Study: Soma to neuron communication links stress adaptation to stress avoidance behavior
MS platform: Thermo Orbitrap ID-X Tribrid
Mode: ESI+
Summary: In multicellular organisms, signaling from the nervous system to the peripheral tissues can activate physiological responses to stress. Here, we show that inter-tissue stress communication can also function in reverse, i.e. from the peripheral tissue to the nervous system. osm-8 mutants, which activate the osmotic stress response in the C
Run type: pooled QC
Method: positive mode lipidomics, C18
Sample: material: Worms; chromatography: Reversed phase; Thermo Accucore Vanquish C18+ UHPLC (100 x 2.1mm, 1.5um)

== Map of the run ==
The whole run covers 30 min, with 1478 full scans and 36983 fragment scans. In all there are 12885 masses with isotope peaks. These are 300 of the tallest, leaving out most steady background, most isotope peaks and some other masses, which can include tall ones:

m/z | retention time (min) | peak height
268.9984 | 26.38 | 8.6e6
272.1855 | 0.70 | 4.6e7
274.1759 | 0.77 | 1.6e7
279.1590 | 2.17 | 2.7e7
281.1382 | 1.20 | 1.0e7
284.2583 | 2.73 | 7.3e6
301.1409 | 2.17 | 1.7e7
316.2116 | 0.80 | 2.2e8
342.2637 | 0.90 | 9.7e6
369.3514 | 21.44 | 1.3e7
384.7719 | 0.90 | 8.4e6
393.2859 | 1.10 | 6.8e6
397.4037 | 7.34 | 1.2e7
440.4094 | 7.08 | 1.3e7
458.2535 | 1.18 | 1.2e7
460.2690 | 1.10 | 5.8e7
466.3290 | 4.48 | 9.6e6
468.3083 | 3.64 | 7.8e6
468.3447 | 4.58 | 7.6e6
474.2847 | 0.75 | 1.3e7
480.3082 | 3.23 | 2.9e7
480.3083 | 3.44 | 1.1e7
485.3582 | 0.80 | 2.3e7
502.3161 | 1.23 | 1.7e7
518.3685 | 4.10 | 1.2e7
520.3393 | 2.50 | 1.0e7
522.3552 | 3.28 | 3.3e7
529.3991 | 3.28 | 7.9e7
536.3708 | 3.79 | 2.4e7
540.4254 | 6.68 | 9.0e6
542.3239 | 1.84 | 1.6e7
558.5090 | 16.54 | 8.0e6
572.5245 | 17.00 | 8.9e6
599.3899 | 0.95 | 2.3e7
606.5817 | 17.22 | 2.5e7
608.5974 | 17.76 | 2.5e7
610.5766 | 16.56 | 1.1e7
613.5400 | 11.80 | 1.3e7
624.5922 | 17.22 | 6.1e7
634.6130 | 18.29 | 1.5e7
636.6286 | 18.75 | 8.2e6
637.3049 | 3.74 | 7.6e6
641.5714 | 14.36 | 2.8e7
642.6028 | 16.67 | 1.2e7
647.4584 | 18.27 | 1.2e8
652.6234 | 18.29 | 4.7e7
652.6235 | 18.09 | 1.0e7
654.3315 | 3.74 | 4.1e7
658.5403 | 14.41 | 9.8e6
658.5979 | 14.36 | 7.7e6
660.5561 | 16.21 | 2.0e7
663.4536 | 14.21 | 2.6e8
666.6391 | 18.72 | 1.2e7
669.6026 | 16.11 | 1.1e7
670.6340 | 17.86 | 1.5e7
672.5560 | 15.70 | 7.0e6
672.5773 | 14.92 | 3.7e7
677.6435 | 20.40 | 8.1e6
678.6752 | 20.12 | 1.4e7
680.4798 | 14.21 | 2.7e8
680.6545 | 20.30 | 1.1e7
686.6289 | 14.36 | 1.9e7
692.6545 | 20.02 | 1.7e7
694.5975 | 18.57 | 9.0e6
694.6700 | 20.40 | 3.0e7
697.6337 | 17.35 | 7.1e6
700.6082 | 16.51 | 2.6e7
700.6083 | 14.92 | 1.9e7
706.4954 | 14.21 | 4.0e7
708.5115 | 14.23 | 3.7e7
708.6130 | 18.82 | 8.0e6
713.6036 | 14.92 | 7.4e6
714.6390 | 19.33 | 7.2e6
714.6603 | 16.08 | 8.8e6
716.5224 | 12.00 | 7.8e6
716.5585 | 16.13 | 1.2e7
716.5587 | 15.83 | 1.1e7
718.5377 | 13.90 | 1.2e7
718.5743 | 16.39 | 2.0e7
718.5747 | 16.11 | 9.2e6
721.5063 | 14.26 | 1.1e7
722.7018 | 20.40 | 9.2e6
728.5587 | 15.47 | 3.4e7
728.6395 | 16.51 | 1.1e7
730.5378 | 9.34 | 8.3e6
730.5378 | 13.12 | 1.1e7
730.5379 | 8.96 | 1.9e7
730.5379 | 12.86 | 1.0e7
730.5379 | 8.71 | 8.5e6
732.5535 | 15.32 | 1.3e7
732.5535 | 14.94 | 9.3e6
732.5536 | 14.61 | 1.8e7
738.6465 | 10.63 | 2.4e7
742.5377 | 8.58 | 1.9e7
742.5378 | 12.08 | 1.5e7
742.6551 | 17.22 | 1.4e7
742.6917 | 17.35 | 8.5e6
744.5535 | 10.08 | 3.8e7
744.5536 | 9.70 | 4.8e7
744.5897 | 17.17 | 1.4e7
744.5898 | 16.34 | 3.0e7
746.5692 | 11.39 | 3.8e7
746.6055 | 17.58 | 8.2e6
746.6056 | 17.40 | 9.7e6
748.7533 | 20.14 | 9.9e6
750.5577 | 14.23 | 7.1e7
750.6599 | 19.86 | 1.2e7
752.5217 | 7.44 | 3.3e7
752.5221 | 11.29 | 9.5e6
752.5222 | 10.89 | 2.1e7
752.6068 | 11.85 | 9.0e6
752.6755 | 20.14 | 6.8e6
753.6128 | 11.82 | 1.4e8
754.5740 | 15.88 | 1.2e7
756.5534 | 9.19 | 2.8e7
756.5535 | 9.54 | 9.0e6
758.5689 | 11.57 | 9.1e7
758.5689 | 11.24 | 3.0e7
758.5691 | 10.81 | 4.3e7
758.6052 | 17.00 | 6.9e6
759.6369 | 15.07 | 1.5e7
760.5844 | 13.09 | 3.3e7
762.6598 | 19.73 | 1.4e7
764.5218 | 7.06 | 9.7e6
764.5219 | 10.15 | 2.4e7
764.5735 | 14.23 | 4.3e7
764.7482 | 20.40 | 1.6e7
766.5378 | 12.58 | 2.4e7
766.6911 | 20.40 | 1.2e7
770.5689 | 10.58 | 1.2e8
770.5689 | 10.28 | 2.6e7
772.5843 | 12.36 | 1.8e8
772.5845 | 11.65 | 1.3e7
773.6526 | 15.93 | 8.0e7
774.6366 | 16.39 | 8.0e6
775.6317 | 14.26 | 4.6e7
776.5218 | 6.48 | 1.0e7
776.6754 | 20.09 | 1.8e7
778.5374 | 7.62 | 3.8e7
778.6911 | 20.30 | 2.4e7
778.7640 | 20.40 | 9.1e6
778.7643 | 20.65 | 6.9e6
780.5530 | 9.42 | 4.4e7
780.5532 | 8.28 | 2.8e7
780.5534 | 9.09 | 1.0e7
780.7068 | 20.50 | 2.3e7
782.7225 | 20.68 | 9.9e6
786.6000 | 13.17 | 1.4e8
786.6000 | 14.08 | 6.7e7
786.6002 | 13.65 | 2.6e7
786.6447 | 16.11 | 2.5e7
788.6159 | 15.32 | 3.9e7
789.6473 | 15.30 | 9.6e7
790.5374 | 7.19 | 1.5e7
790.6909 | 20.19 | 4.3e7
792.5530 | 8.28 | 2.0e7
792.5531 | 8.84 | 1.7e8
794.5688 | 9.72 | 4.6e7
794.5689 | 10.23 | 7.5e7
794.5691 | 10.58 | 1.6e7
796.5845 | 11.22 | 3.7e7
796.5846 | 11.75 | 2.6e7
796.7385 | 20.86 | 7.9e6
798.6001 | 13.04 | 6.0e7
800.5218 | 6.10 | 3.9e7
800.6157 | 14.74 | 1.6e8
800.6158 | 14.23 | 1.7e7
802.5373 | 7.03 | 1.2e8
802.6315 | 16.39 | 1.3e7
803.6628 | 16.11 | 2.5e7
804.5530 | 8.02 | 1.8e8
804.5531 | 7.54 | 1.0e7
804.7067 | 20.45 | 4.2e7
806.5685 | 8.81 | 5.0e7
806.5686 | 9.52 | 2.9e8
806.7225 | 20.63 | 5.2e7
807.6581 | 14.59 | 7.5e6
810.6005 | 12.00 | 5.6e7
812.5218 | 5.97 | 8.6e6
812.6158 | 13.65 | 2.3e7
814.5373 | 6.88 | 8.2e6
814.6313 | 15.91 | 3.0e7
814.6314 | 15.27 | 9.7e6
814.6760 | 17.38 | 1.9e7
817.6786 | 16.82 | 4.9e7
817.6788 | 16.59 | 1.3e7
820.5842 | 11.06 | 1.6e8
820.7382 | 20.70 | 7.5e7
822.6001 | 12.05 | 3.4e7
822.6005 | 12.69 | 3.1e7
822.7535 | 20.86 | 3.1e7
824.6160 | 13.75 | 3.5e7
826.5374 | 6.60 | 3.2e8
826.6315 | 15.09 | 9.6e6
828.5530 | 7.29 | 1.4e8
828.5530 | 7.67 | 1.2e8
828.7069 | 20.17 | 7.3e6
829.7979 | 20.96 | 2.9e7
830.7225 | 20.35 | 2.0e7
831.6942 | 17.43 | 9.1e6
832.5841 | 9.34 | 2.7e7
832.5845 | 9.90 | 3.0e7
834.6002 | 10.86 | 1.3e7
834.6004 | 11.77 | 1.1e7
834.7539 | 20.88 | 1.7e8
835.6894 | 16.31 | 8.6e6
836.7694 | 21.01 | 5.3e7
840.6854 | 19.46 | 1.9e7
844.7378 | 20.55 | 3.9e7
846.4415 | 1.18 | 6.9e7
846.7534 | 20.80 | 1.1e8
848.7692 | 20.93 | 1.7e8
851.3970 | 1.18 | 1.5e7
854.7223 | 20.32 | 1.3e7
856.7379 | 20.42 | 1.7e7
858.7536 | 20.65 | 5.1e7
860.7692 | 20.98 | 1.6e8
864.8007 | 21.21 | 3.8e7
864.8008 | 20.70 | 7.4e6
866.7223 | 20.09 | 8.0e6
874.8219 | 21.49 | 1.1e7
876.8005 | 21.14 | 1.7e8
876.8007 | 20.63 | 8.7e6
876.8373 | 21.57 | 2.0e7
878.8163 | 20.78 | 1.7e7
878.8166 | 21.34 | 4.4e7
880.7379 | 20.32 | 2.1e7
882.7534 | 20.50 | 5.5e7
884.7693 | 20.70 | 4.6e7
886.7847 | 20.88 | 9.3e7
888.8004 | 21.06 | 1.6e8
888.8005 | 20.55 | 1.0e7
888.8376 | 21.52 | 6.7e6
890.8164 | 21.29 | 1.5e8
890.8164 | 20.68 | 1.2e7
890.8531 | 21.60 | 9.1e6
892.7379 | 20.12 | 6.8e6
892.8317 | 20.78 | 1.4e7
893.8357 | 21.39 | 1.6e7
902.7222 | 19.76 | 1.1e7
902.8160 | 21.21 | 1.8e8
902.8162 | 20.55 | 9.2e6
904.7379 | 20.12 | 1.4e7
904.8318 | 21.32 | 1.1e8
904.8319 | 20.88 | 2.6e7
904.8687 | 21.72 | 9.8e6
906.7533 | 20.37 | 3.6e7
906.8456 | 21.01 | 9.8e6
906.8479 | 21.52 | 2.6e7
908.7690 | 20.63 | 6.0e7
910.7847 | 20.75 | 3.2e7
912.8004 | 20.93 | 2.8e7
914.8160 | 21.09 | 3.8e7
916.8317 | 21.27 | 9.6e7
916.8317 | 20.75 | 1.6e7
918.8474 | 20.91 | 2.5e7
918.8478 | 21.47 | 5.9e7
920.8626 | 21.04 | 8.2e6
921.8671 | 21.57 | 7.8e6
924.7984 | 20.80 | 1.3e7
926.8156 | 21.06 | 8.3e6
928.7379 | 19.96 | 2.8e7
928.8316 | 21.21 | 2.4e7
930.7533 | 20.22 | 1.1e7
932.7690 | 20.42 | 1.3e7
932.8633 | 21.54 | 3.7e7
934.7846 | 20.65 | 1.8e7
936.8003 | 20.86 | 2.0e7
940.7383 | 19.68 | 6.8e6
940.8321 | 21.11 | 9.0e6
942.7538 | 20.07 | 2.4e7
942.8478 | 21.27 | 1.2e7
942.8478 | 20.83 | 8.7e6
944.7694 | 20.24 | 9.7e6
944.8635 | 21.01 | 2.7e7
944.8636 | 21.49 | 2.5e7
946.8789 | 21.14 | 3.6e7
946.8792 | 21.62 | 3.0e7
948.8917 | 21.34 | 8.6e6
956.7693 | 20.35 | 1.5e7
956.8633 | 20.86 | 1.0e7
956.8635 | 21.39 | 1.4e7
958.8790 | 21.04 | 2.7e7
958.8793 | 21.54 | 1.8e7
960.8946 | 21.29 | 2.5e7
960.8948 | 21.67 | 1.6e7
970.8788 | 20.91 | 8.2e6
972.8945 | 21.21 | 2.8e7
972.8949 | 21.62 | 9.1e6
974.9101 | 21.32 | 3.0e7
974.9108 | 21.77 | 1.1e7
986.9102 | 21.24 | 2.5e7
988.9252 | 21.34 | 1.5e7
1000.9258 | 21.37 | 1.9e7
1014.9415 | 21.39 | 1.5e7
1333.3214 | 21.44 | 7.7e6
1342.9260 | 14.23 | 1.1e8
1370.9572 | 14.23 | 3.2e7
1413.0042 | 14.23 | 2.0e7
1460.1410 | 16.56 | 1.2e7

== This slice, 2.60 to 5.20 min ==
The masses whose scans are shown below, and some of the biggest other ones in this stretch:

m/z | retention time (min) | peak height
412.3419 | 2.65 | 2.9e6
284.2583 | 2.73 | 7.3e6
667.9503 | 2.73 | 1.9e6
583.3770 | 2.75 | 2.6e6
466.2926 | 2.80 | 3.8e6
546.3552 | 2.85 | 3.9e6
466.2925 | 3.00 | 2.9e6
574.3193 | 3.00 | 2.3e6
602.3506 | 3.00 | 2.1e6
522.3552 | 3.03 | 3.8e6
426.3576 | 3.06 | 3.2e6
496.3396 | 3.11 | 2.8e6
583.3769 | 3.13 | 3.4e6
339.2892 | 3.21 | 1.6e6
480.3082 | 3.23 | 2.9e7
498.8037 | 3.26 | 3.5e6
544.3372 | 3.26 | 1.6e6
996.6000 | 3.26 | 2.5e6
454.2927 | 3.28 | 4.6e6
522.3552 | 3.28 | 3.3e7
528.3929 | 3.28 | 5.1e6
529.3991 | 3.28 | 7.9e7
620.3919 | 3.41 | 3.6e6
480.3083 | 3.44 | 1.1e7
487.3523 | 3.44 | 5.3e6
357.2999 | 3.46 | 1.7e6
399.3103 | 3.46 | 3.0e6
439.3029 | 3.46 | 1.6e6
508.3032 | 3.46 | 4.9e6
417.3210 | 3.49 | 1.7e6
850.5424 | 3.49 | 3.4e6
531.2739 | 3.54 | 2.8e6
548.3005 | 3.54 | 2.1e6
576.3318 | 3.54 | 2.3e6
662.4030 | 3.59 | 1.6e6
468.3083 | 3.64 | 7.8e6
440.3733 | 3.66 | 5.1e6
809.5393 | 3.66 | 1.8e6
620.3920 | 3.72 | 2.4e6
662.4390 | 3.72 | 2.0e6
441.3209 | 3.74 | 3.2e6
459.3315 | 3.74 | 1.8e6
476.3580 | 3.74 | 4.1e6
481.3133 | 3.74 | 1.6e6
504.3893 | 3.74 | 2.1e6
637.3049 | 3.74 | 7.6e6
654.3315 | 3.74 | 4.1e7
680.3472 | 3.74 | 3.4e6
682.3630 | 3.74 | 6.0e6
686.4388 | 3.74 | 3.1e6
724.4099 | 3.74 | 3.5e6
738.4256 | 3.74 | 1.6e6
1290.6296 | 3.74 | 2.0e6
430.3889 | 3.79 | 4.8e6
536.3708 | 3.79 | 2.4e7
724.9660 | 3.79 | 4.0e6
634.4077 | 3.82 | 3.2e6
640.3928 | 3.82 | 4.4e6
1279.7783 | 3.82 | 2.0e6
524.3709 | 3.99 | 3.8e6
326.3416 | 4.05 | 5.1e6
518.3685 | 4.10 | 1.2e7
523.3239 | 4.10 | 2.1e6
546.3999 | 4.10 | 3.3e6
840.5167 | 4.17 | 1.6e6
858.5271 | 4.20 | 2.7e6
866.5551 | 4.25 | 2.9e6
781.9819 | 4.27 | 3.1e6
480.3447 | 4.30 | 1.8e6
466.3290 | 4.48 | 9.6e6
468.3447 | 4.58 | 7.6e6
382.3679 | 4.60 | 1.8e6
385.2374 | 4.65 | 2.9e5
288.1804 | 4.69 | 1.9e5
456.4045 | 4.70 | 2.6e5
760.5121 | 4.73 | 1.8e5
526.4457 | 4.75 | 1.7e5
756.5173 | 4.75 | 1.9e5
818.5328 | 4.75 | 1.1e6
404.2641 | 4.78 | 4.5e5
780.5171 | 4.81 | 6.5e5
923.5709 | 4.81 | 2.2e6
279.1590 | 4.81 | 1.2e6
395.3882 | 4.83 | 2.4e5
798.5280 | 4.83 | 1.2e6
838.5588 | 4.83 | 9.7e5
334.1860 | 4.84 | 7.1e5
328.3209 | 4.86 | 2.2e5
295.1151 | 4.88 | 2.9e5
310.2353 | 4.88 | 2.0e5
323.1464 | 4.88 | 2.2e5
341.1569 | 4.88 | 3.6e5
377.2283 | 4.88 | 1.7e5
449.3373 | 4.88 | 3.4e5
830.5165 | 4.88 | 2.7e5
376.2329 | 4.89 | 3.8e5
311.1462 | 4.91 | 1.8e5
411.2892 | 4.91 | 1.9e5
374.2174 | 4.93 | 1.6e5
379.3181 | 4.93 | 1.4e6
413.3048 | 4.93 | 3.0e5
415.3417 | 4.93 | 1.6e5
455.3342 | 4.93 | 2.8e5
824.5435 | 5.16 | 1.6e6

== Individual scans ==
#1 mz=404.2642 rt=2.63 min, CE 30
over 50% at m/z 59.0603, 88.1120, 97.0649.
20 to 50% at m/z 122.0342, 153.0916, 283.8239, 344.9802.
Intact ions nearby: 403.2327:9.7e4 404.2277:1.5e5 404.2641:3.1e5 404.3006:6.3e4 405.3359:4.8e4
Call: Best ion formula, uncertain: C20H38NO7+. This scan alone may not settle the call.
Assigned peaks: 88.1120: C5H14N+ | 97.0649: C6H9O+ | 153.0916: C9H13O2+

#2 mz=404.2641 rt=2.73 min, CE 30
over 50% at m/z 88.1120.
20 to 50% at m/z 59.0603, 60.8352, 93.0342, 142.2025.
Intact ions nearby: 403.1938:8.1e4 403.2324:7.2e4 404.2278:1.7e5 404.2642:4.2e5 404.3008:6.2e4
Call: Best ion formula, uncertain: C20H38NO7+. This scan alone may not settle the call.
Assigned peaks: 88.1120: C5H14N+ | 93.0342: C6H5O+

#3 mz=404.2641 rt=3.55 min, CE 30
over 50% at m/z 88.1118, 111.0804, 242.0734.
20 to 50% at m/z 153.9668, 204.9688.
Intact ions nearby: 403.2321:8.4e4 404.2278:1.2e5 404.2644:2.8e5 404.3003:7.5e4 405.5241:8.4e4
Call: Best ion formula, uncertain: C20H38NO7+. This scan alone may not settle the call. The spectrum may be mixed.
Assigned peaks: 88.1118: C5H14N+ | 111.0804: C7H11O+

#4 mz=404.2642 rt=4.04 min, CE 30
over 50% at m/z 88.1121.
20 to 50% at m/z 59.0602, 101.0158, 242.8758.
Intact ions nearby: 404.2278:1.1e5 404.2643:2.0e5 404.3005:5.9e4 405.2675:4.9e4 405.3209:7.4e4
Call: Best ion formula, uncertain: C20H38NO7+. This scan alone may not settle the call. Some main peaks are unassigned, so the spectrum may be mixed.

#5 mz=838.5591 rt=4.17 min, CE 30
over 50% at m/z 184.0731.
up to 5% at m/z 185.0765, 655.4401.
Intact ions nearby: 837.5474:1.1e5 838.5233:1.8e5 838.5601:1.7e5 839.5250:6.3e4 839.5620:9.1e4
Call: Ion formula C46H81NO10P+; adduct and structure open.
Assigned peaks: 184.0731: C5H15NO4P+

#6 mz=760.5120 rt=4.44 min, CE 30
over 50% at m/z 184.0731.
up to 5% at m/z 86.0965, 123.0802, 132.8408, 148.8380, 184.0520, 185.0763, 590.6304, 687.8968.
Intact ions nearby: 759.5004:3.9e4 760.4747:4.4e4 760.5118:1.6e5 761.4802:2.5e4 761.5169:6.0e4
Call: [M+H]+ of PS 34:2, C40H74NO10P.
Assigned peaks: 184.0731: C5H15NO4P+

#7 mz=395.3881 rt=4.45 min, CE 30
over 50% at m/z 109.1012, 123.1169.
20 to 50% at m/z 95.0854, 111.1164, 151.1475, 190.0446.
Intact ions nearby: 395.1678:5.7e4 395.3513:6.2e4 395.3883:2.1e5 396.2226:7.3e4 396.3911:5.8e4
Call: Ion formula C26H51O2+; adduct and structure open.
Assigned peaks: 95.0854: C7H11+ | 109.1012: C8H13+ | 111.1164: C8H15+ | 123.1169: C9H15+ | 151.1475: C11H19+

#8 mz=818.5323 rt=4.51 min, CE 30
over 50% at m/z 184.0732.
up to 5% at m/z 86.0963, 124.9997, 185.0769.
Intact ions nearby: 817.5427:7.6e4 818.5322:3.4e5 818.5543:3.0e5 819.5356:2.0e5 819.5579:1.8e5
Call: [M+H]+ of PC 38:8;O, C46H76NO9P.
Assigned peaks: 184.0732: C5H15NO4P+

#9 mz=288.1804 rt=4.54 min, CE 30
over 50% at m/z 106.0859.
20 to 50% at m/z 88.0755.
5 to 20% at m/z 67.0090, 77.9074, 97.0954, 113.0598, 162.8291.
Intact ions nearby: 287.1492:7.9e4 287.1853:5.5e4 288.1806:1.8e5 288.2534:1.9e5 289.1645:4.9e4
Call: Ion formula C14H26NO5+; adduct and structure open.
Assigned peaks: 88.0755: C4H10NO+ | 106.0859: C4H12NO2+ | 113.0598: C6H9O2+

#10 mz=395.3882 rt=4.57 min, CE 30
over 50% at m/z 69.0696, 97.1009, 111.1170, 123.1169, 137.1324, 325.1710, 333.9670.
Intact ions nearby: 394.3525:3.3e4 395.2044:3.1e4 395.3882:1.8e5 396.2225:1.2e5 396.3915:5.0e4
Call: Best ion formula, uncertain: C26H51O2+.
Assigned peaks: 69.0696: C5H9+ | 97.1009: C7H13+ | 111.1170: C8H15+ | 123.1169: C9H15+ | 137.1324: C10H17+

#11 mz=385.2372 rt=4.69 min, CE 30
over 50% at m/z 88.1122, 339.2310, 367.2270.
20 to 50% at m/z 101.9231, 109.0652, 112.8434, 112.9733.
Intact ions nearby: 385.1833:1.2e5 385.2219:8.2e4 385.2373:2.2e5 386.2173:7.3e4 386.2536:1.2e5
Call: Ion formula C24H33O4+; adduct and structure open.
Assigned peaks: 109.0652: C7H9O+ | 339.2310: C23H31O2+ (CH2O2 lost) | 367.2270: C24H31O3+ (H2O lost)

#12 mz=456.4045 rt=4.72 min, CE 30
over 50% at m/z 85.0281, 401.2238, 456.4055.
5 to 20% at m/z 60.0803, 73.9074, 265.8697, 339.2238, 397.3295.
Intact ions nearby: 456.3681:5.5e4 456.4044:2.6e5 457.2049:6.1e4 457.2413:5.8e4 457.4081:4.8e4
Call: [M+H]+ of CAR 20:0, C27H53NO4 (rule-based lipid annotation).
Assigned peaks: 60.0803: C3H10N+ | 85.0281: C4H5O2+ | 397.3295: C24H45O4+ (C3H9N lost) | 456.4055: C27H54NO4+ (precursor)

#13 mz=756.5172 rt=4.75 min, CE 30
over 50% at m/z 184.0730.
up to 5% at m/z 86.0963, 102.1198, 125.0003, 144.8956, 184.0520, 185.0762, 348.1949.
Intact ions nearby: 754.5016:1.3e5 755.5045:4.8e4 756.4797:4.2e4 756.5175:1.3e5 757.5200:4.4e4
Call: Ion formula C41H75NO9P+; adduct and structure open.
Assigned peaks: 184.0730: C5H15NO4P+

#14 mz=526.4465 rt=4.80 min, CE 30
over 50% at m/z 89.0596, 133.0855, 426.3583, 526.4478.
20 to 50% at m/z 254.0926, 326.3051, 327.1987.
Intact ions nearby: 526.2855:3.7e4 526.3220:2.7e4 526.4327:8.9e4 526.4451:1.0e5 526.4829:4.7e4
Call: Best ion formula, uncertain: C31H60NO5+. This spectrum alone may not be enough to confirm it. The spectrum may be mixed.
Assigned peaks: 326.3051: C20H40NO2+ | 526.4478: C31H60NO5+ (precursor)

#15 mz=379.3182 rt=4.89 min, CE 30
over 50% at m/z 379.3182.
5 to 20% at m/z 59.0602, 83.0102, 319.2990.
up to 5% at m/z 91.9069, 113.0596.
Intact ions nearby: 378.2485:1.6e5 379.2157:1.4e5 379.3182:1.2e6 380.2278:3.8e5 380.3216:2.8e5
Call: Ion C22H44NaO3+, likely [M+Na]+ of C22H44O3; structure open. This ion alone may not settle the call.
Assigned peaks: 83.0102: C2H4NaO2+ | 113.0596: C6H9O2+ | 319.2990: C22H39O+ | 379.3182: C22H44NaO3+ (precursor)

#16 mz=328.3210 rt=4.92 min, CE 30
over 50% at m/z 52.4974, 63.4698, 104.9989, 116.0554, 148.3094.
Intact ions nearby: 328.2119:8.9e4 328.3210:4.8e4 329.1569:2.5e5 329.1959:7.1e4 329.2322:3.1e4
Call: Ion formula C20H42NO2+; adduct and structure open. This scan alone may not settle the call. Some main peaks are unassigned, so the spectrum may be mixed. The spectrum may be mixed.

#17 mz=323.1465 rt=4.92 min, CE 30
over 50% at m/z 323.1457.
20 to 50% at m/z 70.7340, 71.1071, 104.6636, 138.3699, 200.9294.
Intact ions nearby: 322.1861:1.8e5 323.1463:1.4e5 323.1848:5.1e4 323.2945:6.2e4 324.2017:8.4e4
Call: Best ion formula, uncertain: C15H24NaO6+. This ion alone may not settle the call. Some main peaks are unassigned, so the spectrum may be mixed. The spectrum may be mixed.

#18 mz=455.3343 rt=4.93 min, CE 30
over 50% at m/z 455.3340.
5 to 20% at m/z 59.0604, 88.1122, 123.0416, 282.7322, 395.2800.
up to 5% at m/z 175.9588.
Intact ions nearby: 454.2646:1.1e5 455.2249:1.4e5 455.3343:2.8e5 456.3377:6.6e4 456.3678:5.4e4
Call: Best ion formula, uncertain: C24H48NaO6+. This ion alone may not settle the call.

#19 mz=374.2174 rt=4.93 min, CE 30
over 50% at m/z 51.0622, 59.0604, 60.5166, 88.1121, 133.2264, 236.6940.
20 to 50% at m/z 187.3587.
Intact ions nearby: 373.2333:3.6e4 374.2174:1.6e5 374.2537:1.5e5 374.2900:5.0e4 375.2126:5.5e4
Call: Best ion formula, uncertain: C18H32NO7+. This scan alone may not settle the call. Some main peaks are unassigned, so the spectrum may be mixed. The spectrum may be mixed.

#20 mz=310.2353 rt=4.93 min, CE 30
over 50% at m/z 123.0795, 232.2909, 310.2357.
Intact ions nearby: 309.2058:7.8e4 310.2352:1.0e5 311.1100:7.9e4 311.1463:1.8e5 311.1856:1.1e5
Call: Likely Lauryl diethanolamide, CCCCCCCCCCCC(=O)N(CCO)CCO or a close isomer (C16H33NO3, [M+Na]+). This ion alone may not settle the call. The spectrum may be mixed.
Assigned peaks: 123.0795: C8H11O+ | 310.2357: C16H33NNaO3+ (precursor)

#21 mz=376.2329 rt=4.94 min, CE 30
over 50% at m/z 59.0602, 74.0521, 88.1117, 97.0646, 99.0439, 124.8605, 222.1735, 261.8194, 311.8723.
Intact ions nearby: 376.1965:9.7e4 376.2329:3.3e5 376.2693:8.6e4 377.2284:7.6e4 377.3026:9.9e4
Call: Best ion formula, uncertain: C18H34NO7+. This scan alone may not settle the call. Some main peaks are unassigned, so the spectrum may be mixed.

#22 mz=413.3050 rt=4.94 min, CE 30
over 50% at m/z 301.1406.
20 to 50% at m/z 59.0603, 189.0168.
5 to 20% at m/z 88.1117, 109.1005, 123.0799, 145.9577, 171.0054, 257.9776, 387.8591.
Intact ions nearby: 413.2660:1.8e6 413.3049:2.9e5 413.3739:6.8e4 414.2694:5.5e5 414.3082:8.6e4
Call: Low-mass fragments fit 123.0799 C8H11O+, 88.1117 C5H14N+, 59.0603 C2H7N2+. Formula: undetermined. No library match. The spectrum may be mixed.

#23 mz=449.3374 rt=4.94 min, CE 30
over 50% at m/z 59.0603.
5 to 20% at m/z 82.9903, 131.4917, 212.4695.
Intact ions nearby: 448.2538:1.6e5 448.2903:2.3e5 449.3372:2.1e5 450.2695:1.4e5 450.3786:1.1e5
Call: Best ion formula, uncertain: C26H45N2O4+. This scan alone may not settle the call.
Assigned peaks: 59.0603: C2H7N2+

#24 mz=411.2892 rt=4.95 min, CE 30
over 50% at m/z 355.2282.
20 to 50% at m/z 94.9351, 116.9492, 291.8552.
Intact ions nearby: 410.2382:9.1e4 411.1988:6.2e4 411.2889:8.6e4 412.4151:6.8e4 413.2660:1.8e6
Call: Best ion formula, uncertain: C27H39O3+. This scan alone may not settle the call. The spectrum may be mixed.

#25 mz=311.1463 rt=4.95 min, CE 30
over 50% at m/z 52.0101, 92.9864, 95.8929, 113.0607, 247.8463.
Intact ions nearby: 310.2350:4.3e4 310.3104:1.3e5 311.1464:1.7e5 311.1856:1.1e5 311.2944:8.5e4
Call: Ion formula C14H24NaO6+; adduct and structure open. This ion alone may not settle the call. Some main peaks are unassigned, so the spectrum may be mixed. The spectrum may be mixed.

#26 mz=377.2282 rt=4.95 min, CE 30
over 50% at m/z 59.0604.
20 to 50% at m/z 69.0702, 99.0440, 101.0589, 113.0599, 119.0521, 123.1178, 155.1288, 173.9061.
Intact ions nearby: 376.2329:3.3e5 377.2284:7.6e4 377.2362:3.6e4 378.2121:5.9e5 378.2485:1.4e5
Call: Best ion formula, uncertain: C17H33N2O7+. This ion alone may not settle the call. The spectrum may be mixed.
Assigned peaks: 59.0604: C2H7N2+ | 69.0702: C5H9+ | 99.0440: C5H7O2+ | 101.0589: C5H9O2+ | 113.0599: C6H9O2+

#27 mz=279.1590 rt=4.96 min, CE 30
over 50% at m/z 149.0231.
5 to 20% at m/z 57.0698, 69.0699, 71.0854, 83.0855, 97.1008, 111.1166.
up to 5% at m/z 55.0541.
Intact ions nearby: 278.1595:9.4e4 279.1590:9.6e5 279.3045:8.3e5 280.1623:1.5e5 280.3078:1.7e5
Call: Ion C16H23O4+, likely [M+H]+ of C16H22O4; structure open. The spectrum may be mixed.
Assigned peaks: 57.0698: C4H9+ | 69.0699: C5H9+ | 71.0854: C5H11+ | 83.0855: C6H11+ | 97.1008: C7H13+ | 111.1166: C8H15+ | 149.0231: C8H5O3+

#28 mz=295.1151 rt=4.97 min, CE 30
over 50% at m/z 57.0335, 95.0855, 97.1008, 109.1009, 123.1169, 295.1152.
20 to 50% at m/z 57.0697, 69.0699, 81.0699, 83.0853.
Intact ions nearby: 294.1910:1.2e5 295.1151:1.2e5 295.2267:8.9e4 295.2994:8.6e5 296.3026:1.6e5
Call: Ion C13H20NaO6+, likely [M+Na]+ of C13H20O6; structure open. This ion alone may not settle the call. The spectrum may be mixed.
Assigned peaks: 57.0335: C3H5O+ | 57.0697: C4H9+ | 69.0699: C5H9+ | 81.0699: C6H9+ | 83.0853: C6H11+ | 95.0855: C7H11+ | 97.1008: C7H13+ | 109.1009: C8H13+ | 123.1169: C9H15+ | 295.1152: C13H20NaO6+ (precursor)

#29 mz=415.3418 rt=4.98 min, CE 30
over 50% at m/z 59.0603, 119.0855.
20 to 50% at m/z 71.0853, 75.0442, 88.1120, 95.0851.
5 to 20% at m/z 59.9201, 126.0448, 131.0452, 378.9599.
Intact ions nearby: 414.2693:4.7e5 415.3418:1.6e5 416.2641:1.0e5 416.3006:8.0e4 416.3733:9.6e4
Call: Ion C24H47O5+, likely [M+H]+ of C24H46O5; structure open. This scan alone may not settle the call. The spectrum may be mixed.
Assigned peaks: 71.0853: C5H11+ | 75.0442: C3H7O2+ | 95.0851: C7H11+ | 119.0855: C9H11+
Chance of each structure for C24H48O6 [M+H-H2O]+: 0.10 3-(2,3-Dihydroxypropoxy)-2-hydroxypropyl stearate, CCCCCCCCCCCCCCCCCC(=O)OCC(O)COCC(O)CO | 0.03 [2-(2,3-dihydroxypropoxy)-3-hydroxypropyl] octadecanoate, CCCCCCCCCCCCCCCCCC(=O)OCC(CO)OCC(O)CO | 0.87 other

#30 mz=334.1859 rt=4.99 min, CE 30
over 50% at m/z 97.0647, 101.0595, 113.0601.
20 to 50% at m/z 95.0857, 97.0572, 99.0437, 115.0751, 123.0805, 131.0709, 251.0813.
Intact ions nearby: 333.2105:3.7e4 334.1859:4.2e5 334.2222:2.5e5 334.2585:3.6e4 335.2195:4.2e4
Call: Ion C15H28NO7+, likely [M+NH4]+ of C15H24O7; structure open.
Assigned peaks: 95.0857: C7H11+ | 97.0647: C6H9O+ | 99.0437: C5H7O2+ | 101.0595: C5H9O2+ | 113.0601: C6H9O2+ | 115.0751: C6H11O2+ | 123.0805: C8H11O+ | 131.0709: C6H11O3+

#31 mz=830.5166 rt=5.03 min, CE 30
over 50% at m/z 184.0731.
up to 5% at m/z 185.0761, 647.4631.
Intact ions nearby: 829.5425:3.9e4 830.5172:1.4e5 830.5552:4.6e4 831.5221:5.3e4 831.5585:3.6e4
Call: Best ion formula, uncertain: C41H78NNaO12P+. This ion alone may not settle the call.

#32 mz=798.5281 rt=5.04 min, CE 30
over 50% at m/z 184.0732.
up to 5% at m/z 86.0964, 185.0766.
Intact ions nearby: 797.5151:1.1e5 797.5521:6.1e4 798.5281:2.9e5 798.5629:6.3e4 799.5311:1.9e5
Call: Best ion formula, uncertain: C43H77NO10P+.
Assigned peaks: 184.0732: C5H15NO4P+

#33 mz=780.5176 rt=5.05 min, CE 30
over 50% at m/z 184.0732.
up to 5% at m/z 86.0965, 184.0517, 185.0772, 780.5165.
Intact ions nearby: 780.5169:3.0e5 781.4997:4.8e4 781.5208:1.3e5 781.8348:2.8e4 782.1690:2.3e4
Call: Best ion formula, uncertain: C43H75NO9P+.
Assigned peaks: 184.0732: C5H15NO4P+ | 780.5165: C43H75NO9P+ (precursor)

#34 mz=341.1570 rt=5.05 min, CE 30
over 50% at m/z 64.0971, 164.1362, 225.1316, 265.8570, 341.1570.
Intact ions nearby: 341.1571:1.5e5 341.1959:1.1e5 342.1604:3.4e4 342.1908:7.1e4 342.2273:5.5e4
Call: Best ion formula, uncertain: C15H26NaO7+. This scan alone may not settle the call. Some main peaks are unassigned, so the spectrum may be mixed. The spectrum may be mixed.

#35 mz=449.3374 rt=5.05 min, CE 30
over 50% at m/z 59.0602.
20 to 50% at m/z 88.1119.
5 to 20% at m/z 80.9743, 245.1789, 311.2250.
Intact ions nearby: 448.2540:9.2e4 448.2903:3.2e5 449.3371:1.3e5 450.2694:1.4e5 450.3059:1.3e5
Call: Best ion formula, uncertain: C26H45N2O4+. This scan alone may not settle the call.
Assigned peaks: 59.0602: C2H7N2+ | 88.1119: C5H14N+

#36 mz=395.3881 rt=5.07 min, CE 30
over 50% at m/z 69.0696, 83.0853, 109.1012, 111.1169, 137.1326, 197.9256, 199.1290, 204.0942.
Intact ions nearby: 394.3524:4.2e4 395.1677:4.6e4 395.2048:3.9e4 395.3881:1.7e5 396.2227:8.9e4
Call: A weak lead: FA 26:1, C26H50O2, [M+H]+. The spectrum may be mixed.
Assigned peaks: 69.0696: C5H9+ | 83.0853: C6H11+ | 109.1012: C8H13+ | 111.1169: C8H15+ | 137.1326: C10H17+

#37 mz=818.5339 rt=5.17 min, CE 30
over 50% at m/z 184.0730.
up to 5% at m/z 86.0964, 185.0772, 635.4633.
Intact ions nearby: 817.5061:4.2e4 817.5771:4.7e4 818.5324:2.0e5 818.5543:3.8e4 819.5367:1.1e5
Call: [M+H]+ of PC 38:8;O, C46H76NO9P.
Assigned peaks: 86.0964: C5H12N+ | 184.0730: C5H15NO4P+ | 635.4633: C34H68O8P+

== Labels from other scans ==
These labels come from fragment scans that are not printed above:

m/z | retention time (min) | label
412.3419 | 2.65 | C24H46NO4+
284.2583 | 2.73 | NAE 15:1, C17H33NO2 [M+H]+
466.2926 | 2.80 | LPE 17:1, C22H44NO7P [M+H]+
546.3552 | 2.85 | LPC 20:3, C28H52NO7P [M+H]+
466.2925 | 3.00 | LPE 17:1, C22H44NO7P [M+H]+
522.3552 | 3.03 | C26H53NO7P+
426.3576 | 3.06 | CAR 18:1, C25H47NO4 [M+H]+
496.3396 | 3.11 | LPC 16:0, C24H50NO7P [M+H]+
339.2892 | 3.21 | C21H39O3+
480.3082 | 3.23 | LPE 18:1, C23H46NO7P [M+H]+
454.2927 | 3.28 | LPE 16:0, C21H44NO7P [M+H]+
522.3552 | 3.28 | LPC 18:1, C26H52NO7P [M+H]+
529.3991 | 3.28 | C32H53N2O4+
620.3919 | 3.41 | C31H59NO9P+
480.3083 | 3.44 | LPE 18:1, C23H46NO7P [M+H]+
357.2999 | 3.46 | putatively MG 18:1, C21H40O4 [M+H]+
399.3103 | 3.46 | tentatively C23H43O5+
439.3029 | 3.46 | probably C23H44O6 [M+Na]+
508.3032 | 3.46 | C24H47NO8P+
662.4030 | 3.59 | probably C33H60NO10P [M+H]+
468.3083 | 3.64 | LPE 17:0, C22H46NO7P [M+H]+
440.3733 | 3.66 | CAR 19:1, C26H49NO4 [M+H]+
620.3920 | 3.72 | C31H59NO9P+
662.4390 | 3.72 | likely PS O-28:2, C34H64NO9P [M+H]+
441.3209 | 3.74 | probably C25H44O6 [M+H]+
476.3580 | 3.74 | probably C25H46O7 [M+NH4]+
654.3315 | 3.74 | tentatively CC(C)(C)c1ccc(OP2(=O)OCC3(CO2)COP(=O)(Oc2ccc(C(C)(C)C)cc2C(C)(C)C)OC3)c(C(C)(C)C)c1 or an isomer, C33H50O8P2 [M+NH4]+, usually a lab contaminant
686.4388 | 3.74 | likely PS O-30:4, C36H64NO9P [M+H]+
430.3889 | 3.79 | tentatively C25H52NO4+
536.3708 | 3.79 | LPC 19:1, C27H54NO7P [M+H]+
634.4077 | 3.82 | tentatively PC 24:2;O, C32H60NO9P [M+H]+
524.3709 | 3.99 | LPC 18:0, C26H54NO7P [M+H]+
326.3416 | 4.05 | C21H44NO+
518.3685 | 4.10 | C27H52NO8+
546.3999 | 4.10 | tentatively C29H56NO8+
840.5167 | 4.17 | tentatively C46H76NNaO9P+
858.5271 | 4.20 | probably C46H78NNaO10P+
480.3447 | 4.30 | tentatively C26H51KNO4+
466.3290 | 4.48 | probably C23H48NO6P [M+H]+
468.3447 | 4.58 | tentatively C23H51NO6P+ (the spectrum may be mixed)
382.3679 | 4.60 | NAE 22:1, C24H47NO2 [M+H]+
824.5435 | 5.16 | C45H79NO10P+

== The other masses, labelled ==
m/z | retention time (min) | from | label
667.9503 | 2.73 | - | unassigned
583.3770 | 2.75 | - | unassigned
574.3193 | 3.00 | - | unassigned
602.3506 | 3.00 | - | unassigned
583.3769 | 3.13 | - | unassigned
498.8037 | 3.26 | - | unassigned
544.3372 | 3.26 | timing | probably [M+Na]+ of the molecule that gives 522.3552 (LPC 18:1)
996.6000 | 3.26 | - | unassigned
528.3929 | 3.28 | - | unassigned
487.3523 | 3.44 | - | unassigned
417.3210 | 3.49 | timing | probably [M+H]+ of the molecule that gives 439.3029 (C23H44O6)
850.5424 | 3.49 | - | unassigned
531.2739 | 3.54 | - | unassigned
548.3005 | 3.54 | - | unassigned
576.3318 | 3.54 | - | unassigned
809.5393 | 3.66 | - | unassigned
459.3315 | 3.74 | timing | probably [M+H]+ of the molecule that gives 476.3580 (C25H46O7)
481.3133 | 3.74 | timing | probably [M+Na]+ of the molecule that gives 476.3580 (C25H46O7)
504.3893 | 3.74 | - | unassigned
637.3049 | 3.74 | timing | probably [M+H]+ of the molecule that gives 654.3315 (C33H50O8P2), usually a lab contaminant
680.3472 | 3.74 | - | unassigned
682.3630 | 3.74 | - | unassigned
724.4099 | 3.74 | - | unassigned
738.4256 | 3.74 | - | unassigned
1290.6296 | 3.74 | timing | probably [2M+NH4]+ of the molecule that gives 654.3315 (C33H50O8P2), usually a lab contaminant
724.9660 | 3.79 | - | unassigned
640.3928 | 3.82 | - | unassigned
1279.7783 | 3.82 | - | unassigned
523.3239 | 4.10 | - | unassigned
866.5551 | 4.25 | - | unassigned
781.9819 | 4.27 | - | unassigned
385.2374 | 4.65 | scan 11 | C24H33O4+
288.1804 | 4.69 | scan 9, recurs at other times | C14H26NO5+ (perhaps background, or a peak's tail)
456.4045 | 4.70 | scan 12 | CAR 20:0, C27H53NO4 [M+H]+
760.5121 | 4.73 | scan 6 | PS 34:2, C40H74NO10P [M+H]+
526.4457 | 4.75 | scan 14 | tentatively C31H60NO5+ (the spectrum may be mixed)
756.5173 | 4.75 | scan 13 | C41H75NO9P+
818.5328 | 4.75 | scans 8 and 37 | PC 38:8;O, C46H76NO9P [M+H]+
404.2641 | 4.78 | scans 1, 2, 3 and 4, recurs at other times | tentatively C20H38NO7+ (perhaps background, or a peak's tail)
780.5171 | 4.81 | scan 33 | tentatively C43H75NO9P+
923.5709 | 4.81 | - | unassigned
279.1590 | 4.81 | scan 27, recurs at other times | probably C16H22O4 [M+H]+ (the spectrum may be mixed) (perhaps background, or a peak's tail)
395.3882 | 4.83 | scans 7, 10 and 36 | tentatively FA 26:1, C26H50O2 [M+H]+ (the spectrum may be mixed)
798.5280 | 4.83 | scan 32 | tentatively C43H77NO10P+
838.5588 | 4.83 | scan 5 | C46H81NO10P+
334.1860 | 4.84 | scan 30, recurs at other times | probably C15H24O7 [M+NH4]+ (perhaps background, or a peak's tail)
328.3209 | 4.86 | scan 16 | probably C20H42NO2+ (the spectrum may be mixed)
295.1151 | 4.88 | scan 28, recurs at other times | probably C13H20O6 [M+Na]+ (the spectrum may be mixed) (perhaps background, or a peak's tail)
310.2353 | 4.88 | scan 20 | likely Lauryl diethanolamide or an isomer, C16H33NO3 [M+Na]+ (the spectrum may be mixed), usually a lab contaminant
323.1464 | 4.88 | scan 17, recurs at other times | tentatively C15H24NaO6+ (the spectrum may be mixed) (perhaps background, or a peak's tail)
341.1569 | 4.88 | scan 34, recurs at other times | tentatively C15H26NaO7+ (the spectrum may be mixed) (perhaps background, or a peak's tail)
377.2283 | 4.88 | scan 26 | tentatively C17H33N2O7+ (the spectrum may be mixed)
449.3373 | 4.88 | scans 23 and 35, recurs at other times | tentatively C26H45N2O4+ (perhaps background, or a peak's tail)
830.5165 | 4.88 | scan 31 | tentatively C41H78NNaO12P+
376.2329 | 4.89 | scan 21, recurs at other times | tentatively C18H34NO7+ (the spectrum may be mixed) (perhaps background, or a peak's tail)
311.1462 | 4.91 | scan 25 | probably C14H24NaO6+ (the spectrum may be mixed)
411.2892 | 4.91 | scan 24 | tentatively C27H39O3+ (the spectrum may be mixed)
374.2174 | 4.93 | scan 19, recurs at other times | tentatively C18H32NO7+ (the spectrum may be mixed) (perhaps background, or a peak's tail)
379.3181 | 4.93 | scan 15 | probably C22H44O3 [M+Na]+
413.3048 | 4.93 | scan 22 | unassigned
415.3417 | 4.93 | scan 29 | probably C24H46O5 [M+H]+ (the spectrum may be mixed)
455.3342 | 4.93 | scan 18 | tentatively C24H48NaO6+

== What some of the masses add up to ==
- At 3.28 min, 2 masses probably come from one molecule, LPC 18:1 (C26H52NO7P): 522.3552 [M+H]+ and 544.3372 [M+Na]+.
- At 3.46 min, 2 masses probably come from one molecule, C23H44O6: 439.3029 [M+Na]+ and 417.3210 [M+H]+.
- At 3.74 min, 3 masses probably come from one molecule, tentatively CC(C)(C)c1ccc(OP2(=O)OCC3(CO2)COP(=O)(Oc2ccc(C(C)(C)C)cc2C(C)(C)C)OC3)c(C(C)(C)C)c1 or an isomer (C33H50O8P2), usually a lab contaminant: 654.3315 [M+NH4]+, 637.3049 [M+H]+ and 1290.6296 [2M+NH4]+.
- At 3.74 min, 3 masses probably come from one molecule, C25H46O7: 476.3580 [M+NH4]+, 459.3315 [M+H]+ and 481.3133 [M+Na]+.